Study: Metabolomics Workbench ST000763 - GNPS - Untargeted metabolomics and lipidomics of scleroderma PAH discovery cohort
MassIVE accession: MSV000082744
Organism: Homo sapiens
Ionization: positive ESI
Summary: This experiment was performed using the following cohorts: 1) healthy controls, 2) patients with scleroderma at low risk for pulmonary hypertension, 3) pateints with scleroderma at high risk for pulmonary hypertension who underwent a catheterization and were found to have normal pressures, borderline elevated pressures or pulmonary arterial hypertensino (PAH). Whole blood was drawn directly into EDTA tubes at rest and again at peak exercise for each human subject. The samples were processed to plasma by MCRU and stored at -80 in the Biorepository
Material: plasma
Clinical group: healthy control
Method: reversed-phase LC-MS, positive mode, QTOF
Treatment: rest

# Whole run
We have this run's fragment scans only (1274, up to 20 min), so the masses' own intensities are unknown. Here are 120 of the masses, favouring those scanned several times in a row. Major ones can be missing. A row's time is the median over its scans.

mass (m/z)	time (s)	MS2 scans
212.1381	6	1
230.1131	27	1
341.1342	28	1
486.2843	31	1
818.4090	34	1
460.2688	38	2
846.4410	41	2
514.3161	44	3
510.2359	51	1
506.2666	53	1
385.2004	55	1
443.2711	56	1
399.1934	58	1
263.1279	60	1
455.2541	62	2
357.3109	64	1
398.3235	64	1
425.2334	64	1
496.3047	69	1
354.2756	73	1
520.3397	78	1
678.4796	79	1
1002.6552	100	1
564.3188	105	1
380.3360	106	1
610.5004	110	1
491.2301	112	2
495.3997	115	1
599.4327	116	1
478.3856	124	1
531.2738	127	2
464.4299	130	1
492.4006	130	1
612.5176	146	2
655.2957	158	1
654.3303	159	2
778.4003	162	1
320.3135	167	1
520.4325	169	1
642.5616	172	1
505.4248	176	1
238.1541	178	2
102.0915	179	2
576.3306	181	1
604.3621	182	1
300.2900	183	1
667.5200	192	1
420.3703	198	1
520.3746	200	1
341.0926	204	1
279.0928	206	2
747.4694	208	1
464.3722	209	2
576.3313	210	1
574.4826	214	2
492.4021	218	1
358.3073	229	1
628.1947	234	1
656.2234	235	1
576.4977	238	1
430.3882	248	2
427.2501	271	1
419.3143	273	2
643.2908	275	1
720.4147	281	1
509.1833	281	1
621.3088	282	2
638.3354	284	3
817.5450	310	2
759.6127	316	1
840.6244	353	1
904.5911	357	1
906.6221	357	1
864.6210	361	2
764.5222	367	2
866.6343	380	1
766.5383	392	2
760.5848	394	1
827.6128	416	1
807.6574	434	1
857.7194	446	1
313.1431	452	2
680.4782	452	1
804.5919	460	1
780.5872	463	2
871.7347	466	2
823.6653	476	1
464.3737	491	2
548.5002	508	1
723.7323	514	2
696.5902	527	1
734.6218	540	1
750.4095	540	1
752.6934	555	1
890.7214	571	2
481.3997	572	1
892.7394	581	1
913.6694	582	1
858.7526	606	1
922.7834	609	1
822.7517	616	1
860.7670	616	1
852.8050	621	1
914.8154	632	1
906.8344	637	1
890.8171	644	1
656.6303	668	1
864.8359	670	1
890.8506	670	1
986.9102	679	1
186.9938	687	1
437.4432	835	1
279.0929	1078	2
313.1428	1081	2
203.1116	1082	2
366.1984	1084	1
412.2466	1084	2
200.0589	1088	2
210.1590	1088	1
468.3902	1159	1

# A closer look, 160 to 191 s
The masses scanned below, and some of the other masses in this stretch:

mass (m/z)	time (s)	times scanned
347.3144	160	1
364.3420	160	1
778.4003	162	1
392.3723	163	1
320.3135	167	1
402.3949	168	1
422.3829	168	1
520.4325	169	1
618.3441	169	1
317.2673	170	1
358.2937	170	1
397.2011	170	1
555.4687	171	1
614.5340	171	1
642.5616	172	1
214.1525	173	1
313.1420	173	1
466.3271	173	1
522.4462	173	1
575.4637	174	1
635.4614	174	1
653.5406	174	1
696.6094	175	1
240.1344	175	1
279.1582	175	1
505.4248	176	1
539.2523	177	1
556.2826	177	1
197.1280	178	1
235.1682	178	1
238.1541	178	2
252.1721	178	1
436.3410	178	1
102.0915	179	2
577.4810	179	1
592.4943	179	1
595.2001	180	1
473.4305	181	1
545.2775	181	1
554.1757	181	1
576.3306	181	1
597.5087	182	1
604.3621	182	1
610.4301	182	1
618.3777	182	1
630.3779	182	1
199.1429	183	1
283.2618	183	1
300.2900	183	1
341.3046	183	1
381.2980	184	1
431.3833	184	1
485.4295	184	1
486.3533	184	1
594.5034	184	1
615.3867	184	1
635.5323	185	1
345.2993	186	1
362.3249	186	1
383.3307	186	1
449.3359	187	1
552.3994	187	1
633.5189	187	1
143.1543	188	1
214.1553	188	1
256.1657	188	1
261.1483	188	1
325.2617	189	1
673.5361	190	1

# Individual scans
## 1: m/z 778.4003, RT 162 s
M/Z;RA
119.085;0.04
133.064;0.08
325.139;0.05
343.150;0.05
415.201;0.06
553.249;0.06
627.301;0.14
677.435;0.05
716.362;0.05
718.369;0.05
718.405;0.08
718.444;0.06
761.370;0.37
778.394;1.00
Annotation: Unassigned.

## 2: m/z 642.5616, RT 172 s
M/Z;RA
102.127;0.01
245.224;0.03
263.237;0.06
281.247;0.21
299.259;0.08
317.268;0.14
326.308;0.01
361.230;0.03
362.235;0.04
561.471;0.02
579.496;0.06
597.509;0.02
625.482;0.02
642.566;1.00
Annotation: Ion formula probably C38H76NO6+.
Peak assignments: 263.237 C18H31O+; 281.247 C18H33O2+; 299.259 C18H35O3+; 317.268 C18H37O4+; 326.308 C20H40NO2+; 579.496 C36H67O5+; 597.509 C36H69O6+ (C2H7N lost); 642.566 C38H76NO6+ precursor
Chance of each structure for C38H72O6 [M+NH4]+: 4,7-di(decanoyloxy)octyl decanoate, CCCCCCCCCC(=O)OCCCC(CCC(C)OC(=O)CCCCCCCCC)OC(=O)CCCCCCCCC (0.07); octyl 9,10-di(hexanoyloxy)octadecanoate, CCCCCCCCOC(=O)CCCCCCCC(OC(=O)CCCCC)C(CCCCCCCC)OC(=O)CCCCC (0.04); other (0.89)

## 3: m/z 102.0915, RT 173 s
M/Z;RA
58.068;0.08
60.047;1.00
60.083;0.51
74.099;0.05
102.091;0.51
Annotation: Ion formula probably C5H12NO+.

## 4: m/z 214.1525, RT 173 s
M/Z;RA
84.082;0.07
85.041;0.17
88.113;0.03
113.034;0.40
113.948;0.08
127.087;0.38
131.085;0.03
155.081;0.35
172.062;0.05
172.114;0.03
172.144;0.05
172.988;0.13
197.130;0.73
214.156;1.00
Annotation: C10H20N3O2+; most likely C10H19N3O2 as [M+H]+. No structure assigned.
Peak assignments: 84.082 C5H10N+; 85.041 C3H5N2O+; 88.113 C5H14N+; 113.034 C4H5N2O2+; 127.087 C6H11N2O+ (C4H9NO lost); 155.081 C7H11N2O2+ (C3H9N lost); 172.144 C8H18N3O+ (C2H2O lost); 197.130 C10H17N2O2+ (NH3 lost); 214.156 C10H20N3O2+ precursor

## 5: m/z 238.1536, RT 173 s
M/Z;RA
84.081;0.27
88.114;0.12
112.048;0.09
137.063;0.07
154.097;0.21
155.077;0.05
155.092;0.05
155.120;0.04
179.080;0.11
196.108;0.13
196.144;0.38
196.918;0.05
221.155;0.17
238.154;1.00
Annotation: Precursor loses C2H2O to 196.144, C3H6 to 196.108, C3H9N to 179.080. Low-mass fragments fit 84.081 C5H10N+. Often a marker: 84.081 (lysine or pipecolate immonium); isomers are possible.

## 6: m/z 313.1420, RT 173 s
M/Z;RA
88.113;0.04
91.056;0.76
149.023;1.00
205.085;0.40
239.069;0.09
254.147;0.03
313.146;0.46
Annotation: [M+H]+ of C19H20O4; probably Benzyl butyl phthalate, CCCCOC(=O)c1ccccc1C(=O)OCc1ccccc1 or a near isomer. Class: Benzene and substituted derivatives. A better scan would help confirm this.
Peak assignments: 149.023 C8H5O3+; 205.085 C12H13O3+; 239.069 C15H11O3+ (C4H10O lost); 313.146 C19H21O4+ precursor

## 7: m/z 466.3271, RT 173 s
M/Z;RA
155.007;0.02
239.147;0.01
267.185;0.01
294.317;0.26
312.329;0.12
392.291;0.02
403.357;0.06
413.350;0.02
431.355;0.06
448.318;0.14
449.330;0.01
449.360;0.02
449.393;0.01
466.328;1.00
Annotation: Probably LPE O-18:1, C23H48NO6P, as [M+H]+. A better scan would help confirm this.
Peak assignments: 294.317 C20H40N+; 392.291 C20H43NO4P+ (C3H6O2 lost); 448.318 C23H47NO5P+ (H2O lost); 466.328 C23H49NO6P+ precursor

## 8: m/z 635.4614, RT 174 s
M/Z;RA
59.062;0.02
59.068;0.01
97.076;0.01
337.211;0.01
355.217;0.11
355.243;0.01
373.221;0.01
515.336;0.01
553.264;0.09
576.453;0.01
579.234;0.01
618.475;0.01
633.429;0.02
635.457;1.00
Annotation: Low-mass fragments fit 97.076 C5H9N2+, 59.062 C2H7N2+.

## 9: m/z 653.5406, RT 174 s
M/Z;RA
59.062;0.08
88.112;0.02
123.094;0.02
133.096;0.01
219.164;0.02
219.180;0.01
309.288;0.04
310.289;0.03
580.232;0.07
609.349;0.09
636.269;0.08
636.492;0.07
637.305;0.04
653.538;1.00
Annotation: Low-mass fragments fit 133.096 C5H13N2O2+, 88.112 C5H14N+.

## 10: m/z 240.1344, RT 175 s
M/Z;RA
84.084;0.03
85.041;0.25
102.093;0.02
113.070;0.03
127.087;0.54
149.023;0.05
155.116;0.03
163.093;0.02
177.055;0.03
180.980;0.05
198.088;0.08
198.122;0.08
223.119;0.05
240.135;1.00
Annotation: Candidate ion formulas, none certain: C11H18N3O3+ 0.14. Precursor loses C3H6 to 198.088. Low-mass fragments fit 85.041 C3H5N2O+.

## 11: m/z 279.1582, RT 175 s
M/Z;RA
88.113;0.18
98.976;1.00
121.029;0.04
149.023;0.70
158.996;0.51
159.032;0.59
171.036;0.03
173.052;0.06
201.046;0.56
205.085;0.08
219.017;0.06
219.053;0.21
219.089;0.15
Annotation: Reads as calcium adduct ion (CaC10H27N2O4+).

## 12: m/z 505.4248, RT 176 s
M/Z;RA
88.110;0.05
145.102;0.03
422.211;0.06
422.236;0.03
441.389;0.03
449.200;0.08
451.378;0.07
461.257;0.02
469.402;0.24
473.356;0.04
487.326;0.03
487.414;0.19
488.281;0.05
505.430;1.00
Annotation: Ion formula probably C32H57O4+.
Peak assignments: 145.102 C11H13+; 451.378 C28H51O4+ (C4H6 lost); 469.402 C32H53O2+ (2 H2O lost); 487.414 C32H55O3+ (H2O lost); 505.430 C32H57O4+ precursor

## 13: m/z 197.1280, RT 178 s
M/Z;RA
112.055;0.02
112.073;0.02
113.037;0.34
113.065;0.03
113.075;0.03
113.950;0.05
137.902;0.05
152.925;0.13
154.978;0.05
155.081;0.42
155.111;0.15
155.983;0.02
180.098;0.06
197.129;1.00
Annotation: Ion formula probably C10H17N2O2+. A better scan would help confirm this.

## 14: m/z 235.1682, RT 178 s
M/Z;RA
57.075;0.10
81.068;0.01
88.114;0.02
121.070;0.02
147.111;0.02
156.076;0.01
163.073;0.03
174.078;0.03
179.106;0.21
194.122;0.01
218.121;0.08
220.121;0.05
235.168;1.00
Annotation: C15H23O2+; most likely C15H22O2 as [M+H]+. No structure assigned.

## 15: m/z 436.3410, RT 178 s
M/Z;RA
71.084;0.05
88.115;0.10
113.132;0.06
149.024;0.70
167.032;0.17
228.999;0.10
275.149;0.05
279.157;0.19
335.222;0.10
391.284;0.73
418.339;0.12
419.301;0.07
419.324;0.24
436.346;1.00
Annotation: Ion formula probably C26H46NO4+. Class: Benzene and substituted derivatives. A better scan would help confirm this.
Peak assignments: 113.132 C8H17+; 149.024 C8H5O3+; 335.222 C20H31O4+; 391.284 C24H39O4+ (C2H7N lost); 436.346 C26H46NO4+ precursor
Chance of each structure for C26H42O4 [M+NH4]+: Diisononyl phthalate, CC(C)CCCCCCOC(=O)c1ccccc1C(=O)OCCCCCCC(C)C (0.08); Octyl decyl phthalate, CCCCCCCCCCOC(=O)c1ccccc1C(=O)OCCCCCCCC (0.04); Dinonyl phthalate, CCCCCCCCCOC(=O)c1ccccc1C(=O)OCCCCCCCCC (0.03); 2-octadecoxycarbonylbenzoic acid, CCCCCCCCCCCCCCCCCCOC(=O)c1ccccc1C(=O)O (0.03); 2-(11-methylheptadecoxycarbonyl)benzoic acid, CCCCCCC(C)CCCCCCCCCCOC(=O)c1ccccc1C(=O)O (0.03); other (0.79)

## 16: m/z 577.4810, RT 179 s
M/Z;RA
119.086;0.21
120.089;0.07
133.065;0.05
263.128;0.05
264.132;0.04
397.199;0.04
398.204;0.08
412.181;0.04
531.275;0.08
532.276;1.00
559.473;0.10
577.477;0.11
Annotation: Ion formula probably C36H65O5+. A better scan would help confirm this. Much of the strong signal is not assigned to this ion.

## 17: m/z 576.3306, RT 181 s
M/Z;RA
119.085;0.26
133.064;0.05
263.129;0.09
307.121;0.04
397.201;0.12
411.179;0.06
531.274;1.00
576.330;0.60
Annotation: Candidate ion formulas, none certain: C35H46NO6+ 0.39; C28H51NO9P+ 0.20. Precursor loses C2H7N to 531.274. Low-mass fragments fit 119.085 C9H11+.

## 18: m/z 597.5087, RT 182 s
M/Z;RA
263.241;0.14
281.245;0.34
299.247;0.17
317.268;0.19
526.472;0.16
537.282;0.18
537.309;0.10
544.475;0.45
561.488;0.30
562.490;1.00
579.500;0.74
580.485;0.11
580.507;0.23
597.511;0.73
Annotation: Ion formula probably C36H69O6+.
Peak assignments: 317.268 C18H37O4+; 526.472 C36H62O2+•; 561.488 C36H65O4+ (2 H2O lost); 579.500 C36H67O5+ (H2O lost); 597.511 C36H69O6+ precursor

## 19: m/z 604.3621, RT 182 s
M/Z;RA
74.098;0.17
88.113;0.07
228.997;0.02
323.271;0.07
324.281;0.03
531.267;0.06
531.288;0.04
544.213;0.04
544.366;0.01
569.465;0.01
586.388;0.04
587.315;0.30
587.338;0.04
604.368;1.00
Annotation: Precursor loses NH3 to 587.338. Low-mass fragments fit 88.113 C5H14N+.

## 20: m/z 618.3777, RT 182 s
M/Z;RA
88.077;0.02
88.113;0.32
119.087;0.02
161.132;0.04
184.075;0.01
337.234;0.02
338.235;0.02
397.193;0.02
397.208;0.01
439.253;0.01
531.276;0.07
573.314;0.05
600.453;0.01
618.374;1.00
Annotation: Low-mass fragments fit 88.113 C5H14N+, 88.077 C4H10NO+.

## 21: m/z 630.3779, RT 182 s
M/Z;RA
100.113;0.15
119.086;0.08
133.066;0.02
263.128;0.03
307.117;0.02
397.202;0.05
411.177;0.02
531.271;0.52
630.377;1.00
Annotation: Candidate ion formulas, none certain: C32H57NO9P+ 0.18. Low-mass fragments fit 119.086 C9H11+, 100.113 C6H14N+.

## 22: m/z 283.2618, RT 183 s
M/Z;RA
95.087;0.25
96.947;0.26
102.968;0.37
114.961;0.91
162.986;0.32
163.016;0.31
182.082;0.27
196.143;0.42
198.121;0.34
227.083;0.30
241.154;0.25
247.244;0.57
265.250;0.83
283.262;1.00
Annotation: Ion formula probably C18H35O2+. May be an in-source fragment.

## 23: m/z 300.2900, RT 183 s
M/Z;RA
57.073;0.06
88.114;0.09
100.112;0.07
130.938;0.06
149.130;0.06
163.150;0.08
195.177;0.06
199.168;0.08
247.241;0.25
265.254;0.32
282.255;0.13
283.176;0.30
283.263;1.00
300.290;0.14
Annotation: A weak lead: FA 18:1, C18H34O2, [M+NH4]+. A better scan would help confirm this.
Peak assignments: 247.241 C18H31+ (2 H2O + NH3 lost); 265.254 C18H33O+ (H2O + NH3 lost); 283.263 C18H35O2+ (NH3 lost); 300.290 C18H38NO2+ precursor

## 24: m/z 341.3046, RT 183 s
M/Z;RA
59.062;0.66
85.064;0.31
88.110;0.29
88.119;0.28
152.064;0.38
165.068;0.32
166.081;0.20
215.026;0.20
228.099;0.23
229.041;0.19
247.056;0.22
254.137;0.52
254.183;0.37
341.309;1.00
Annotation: Ion formula probably C21H41O3+.

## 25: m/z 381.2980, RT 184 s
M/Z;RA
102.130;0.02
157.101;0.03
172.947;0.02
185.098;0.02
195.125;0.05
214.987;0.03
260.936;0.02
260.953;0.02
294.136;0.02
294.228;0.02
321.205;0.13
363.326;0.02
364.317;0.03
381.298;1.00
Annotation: The ion is C21H42NaO4+. Another ion of the same compound would help confirm this.

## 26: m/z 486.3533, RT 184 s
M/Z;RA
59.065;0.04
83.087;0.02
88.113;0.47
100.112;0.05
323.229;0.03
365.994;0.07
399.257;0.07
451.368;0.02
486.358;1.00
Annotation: Candidate ion formulas, none certain: C30H48NO4+ 0.09. Low-mass fragments fit 100.112 C6H14N+, 88.113 C5H14N+.

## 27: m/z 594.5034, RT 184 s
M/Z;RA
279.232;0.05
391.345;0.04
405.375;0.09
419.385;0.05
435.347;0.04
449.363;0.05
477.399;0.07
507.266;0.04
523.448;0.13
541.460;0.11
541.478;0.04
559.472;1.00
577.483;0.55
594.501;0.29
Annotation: C36H68NO5+; most likely C36H64O5 as [M+NH4]+. No structure assigned.
Peak assignments: 279.232 C18H31O2+; 405.375 C27H49O2+; 435.347 C27H47O4+; 449.363 C28H49O4+; 541.460 C36H61O3+ (2 H2O + NH3 lost); 559.472 C36H63O4+ (H2O + NH3 lost); 577.483 C36H65O5+ (NH3 lost)

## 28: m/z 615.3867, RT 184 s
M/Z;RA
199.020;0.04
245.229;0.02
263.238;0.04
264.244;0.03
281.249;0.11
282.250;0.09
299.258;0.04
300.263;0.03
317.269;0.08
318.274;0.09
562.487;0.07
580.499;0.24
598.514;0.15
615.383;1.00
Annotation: The ion is C34H56NaO8+. Another ion of the same compound would help confirm this.

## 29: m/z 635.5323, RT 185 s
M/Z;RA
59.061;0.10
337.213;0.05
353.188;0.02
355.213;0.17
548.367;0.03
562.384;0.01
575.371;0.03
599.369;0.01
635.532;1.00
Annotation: Ion formula probably C38H71N2O5+. Another ion of the same compound would help confirm this.

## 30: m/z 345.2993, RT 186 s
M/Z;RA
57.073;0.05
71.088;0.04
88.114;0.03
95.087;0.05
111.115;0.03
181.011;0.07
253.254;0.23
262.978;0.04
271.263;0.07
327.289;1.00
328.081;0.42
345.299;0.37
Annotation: A weak lead: MG 17:0, C20H40O4, [M+H]+. A better scan would help confirm this.
Peak assignments: 95.087 C7H11+; 253.254 C17H33O+ (C3H8O3 lost); 271.263 C17H35O2+ (C3H6O2 lost); 327.289 C20H39O3+ (H2O lost); 345.299 C20H41O4+ precursor

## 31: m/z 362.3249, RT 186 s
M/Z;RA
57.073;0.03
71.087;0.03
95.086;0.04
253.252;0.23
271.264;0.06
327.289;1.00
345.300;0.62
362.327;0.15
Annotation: Elutes with scan 30, and the two masses fit one molecule, C20H40O4, as [M+H]+ there and [M+NH4]+ here. Probably MG 17:0, C20H40O4, as [M+NH4]+.
Peak assignments: 253.252 C17H33O+; 271.264 C17H35O2+ (C3H9NO2 lost); 327.289 C20H39O3+ (H2O + NH3 lost); 345.300 C20H41O4+ (NH3 lost); 362.327 C20H44NO4+ precursor

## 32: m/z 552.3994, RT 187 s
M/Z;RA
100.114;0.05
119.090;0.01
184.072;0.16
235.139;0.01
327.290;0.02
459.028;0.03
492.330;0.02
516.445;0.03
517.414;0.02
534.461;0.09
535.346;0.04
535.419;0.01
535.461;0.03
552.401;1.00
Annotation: A weak lead: PC O-20:0, C28H58NO7P, [M+H]+.

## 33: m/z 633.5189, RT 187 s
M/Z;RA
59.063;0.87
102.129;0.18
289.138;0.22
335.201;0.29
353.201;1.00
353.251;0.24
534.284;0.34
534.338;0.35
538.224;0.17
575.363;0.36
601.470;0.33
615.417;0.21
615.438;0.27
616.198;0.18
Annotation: Ion formula probably C38H69N2O5+. Another ion of the same compound would help confirm this.

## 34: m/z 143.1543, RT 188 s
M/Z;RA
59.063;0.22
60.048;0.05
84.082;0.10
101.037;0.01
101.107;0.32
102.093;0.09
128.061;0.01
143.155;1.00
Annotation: C8H19N2+; most likely C8H18N2 as [M+H]+. No structure assigned.

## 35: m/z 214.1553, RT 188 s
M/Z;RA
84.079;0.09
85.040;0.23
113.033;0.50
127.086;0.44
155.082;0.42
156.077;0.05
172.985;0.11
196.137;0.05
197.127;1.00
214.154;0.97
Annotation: Ion formula probably C10H20N3O2+.
Peak assignments: 85.040 C3H5N2O+; 127.086 C6H11N2O+ (C4H9NO lost); 155.082 C7H11N2O2+ (C3H9N lost); 156.077 C6H10N3O2+ (C4H10 lost); 197.127 C10H17N2O2+ (NH3 lost); 214.154 C10H20N3O2+ precursor

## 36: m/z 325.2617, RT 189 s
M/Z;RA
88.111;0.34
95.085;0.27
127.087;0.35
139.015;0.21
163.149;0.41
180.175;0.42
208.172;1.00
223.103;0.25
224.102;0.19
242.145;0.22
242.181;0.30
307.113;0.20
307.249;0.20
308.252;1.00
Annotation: Low-mass fragments fit 163.149 C12H19+, 95.085 C7H11+, 88.111 C5H14N+.

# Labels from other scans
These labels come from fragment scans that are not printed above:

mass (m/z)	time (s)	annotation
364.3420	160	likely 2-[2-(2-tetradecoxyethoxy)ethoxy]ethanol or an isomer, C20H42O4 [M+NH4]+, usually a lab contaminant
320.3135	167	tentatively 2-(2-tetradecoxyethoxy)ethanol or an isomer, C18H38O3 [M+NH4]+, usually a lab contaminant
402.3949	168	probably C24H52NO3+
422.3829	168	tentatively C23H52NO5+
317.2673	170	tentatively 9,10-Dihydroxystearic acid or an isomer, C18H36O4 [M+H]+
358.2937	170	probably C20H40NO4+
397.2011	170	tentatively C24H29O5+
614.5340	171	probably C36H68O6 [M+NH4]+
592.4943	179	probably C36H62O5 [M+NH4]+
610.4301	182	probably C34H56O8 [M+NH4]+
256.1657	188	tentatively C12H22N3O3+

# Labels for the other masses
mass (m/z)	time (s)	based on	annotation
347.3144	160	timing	probably [M+H]+ of the molecule that gives 364.3420 (likely 2-[2-(2-tetradecoxyethoxy)ethoxy]ethanol or an isomer), usually a lab contaminant
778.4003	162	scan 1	unknown
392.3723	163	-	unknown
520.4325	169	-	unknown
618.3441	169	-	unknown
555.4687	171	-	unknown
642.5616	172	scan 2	tentatively C38H76NO6+
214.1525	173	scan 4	probably C10H19N3O2 [M+H]+
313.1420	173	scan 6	likely Benzyl butyl phthalate or an isomer, C19H20O4 [M+H]+, usually a lab contaminant
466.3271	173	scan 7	likely LPE O-18:1, C23H48NO6P [M+H]+
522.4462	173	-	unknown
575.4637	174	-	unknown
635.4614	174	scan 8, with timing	probably [M+K]+ of the molecule that gives 614.5340 (C36H68O6)
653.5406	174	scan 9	unknown
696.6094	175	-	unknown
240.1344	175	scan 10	unknown
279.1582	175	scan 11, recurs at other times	probably a calcium adduct ion (perhaps background, or a peak's tail)
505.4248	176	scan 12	tentatively C32H57O4+
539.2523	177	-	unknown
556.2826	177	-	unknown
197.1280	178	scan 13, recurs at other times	tentatively C10H17N2O2+ (perhaps background, or a peak's tail)
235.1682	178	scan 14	probably C15H22O2 [M+H]+
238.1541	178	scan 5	unknown
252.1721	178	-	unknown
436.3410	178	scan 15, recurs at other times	tentatively C26H46NO4+ (perhaps background, or a peak's tail)
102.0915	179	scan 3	tentatively C5H12NO+
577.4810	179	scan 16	tentatively C36H65O5+ (the spectrum may be mixed)
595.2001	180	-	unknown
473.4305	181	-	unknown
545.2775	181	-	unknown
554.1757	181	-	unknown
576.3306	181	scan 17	unknown
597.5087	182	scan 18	tentatively C36H69O6+
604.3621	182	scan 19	unknown
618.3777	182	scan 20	unknown
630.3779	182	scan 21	unknown
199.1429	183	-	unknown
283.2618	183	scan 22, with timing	probably [M+H]+ of the molecule that gives 300.2900 (tentatively FA 18:1)
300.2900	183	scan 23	tentatively FA 18:1, C18H34O2 [M+NH4]+
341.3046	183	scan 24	tentatively C21H41O3+
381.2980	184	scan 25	probably C21H42NaO4+
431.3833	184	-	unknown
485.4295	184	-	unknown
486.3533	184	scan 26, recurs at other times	unknown (perhaps background, or a peak's tail)
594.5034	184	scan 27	probably C36H64O5 [M+NH4]+
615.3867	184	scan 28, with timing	probably [M+Na]+ of the molecule that gives 610.4301 (C34H56O8)
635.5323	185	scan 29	tentatively C38H71N2O5+
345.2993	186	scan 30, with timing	probably [M+H]+ of the molecule that gives 362.3249 (likely MG 17:0)
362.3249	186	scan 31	likely MG 17:0, C20H40O4 [M+NH4]+
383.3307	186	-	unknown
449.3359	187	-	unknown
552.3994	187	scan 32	tentatively PC O-20:0, C28H58NO7P [M+H]+
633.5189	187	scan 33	tentatively C38H69N2O5+
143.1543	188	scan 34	probably C8H18N2 [M+H]+
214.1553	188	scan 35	tentatively C10H20N3O2+
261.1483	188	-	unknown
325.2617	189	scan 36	unknown
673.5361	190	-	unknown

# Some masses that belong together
- At 160 s, 2 masses probably come from one molecule, likely 2-[2-(2-tetradecoxyethoxy)ethoxy]ethanol or an isomer (C20H42O4), usually a lab contaminant: 364.3420 [M+NH4]+ and 347.3144 [M+H]+.
- At 171 s, 2 masses probably come from one molecule, C36H68O6: 614.5340 [M+NH4]+ and 635.4614 [M+K]+.
- At 182 s, 2 masses probably come from one molecule, C34H56O8: 610.4301 [M+NH4]+ and 615.3867 [M+Na]+.
- At 183 s, 2 masses probably come from one molecule, tentatively FA 18:1 (C18H34O2): 300.2900 [M+NH4]+ and 283.2618 [M+H]+.
- At 186 s, 2 masses probably come from one molecule, likely MG 17:0 (C20H40O4): 362.3249 [M+NH4]+ and 345.2993 [M+H]+.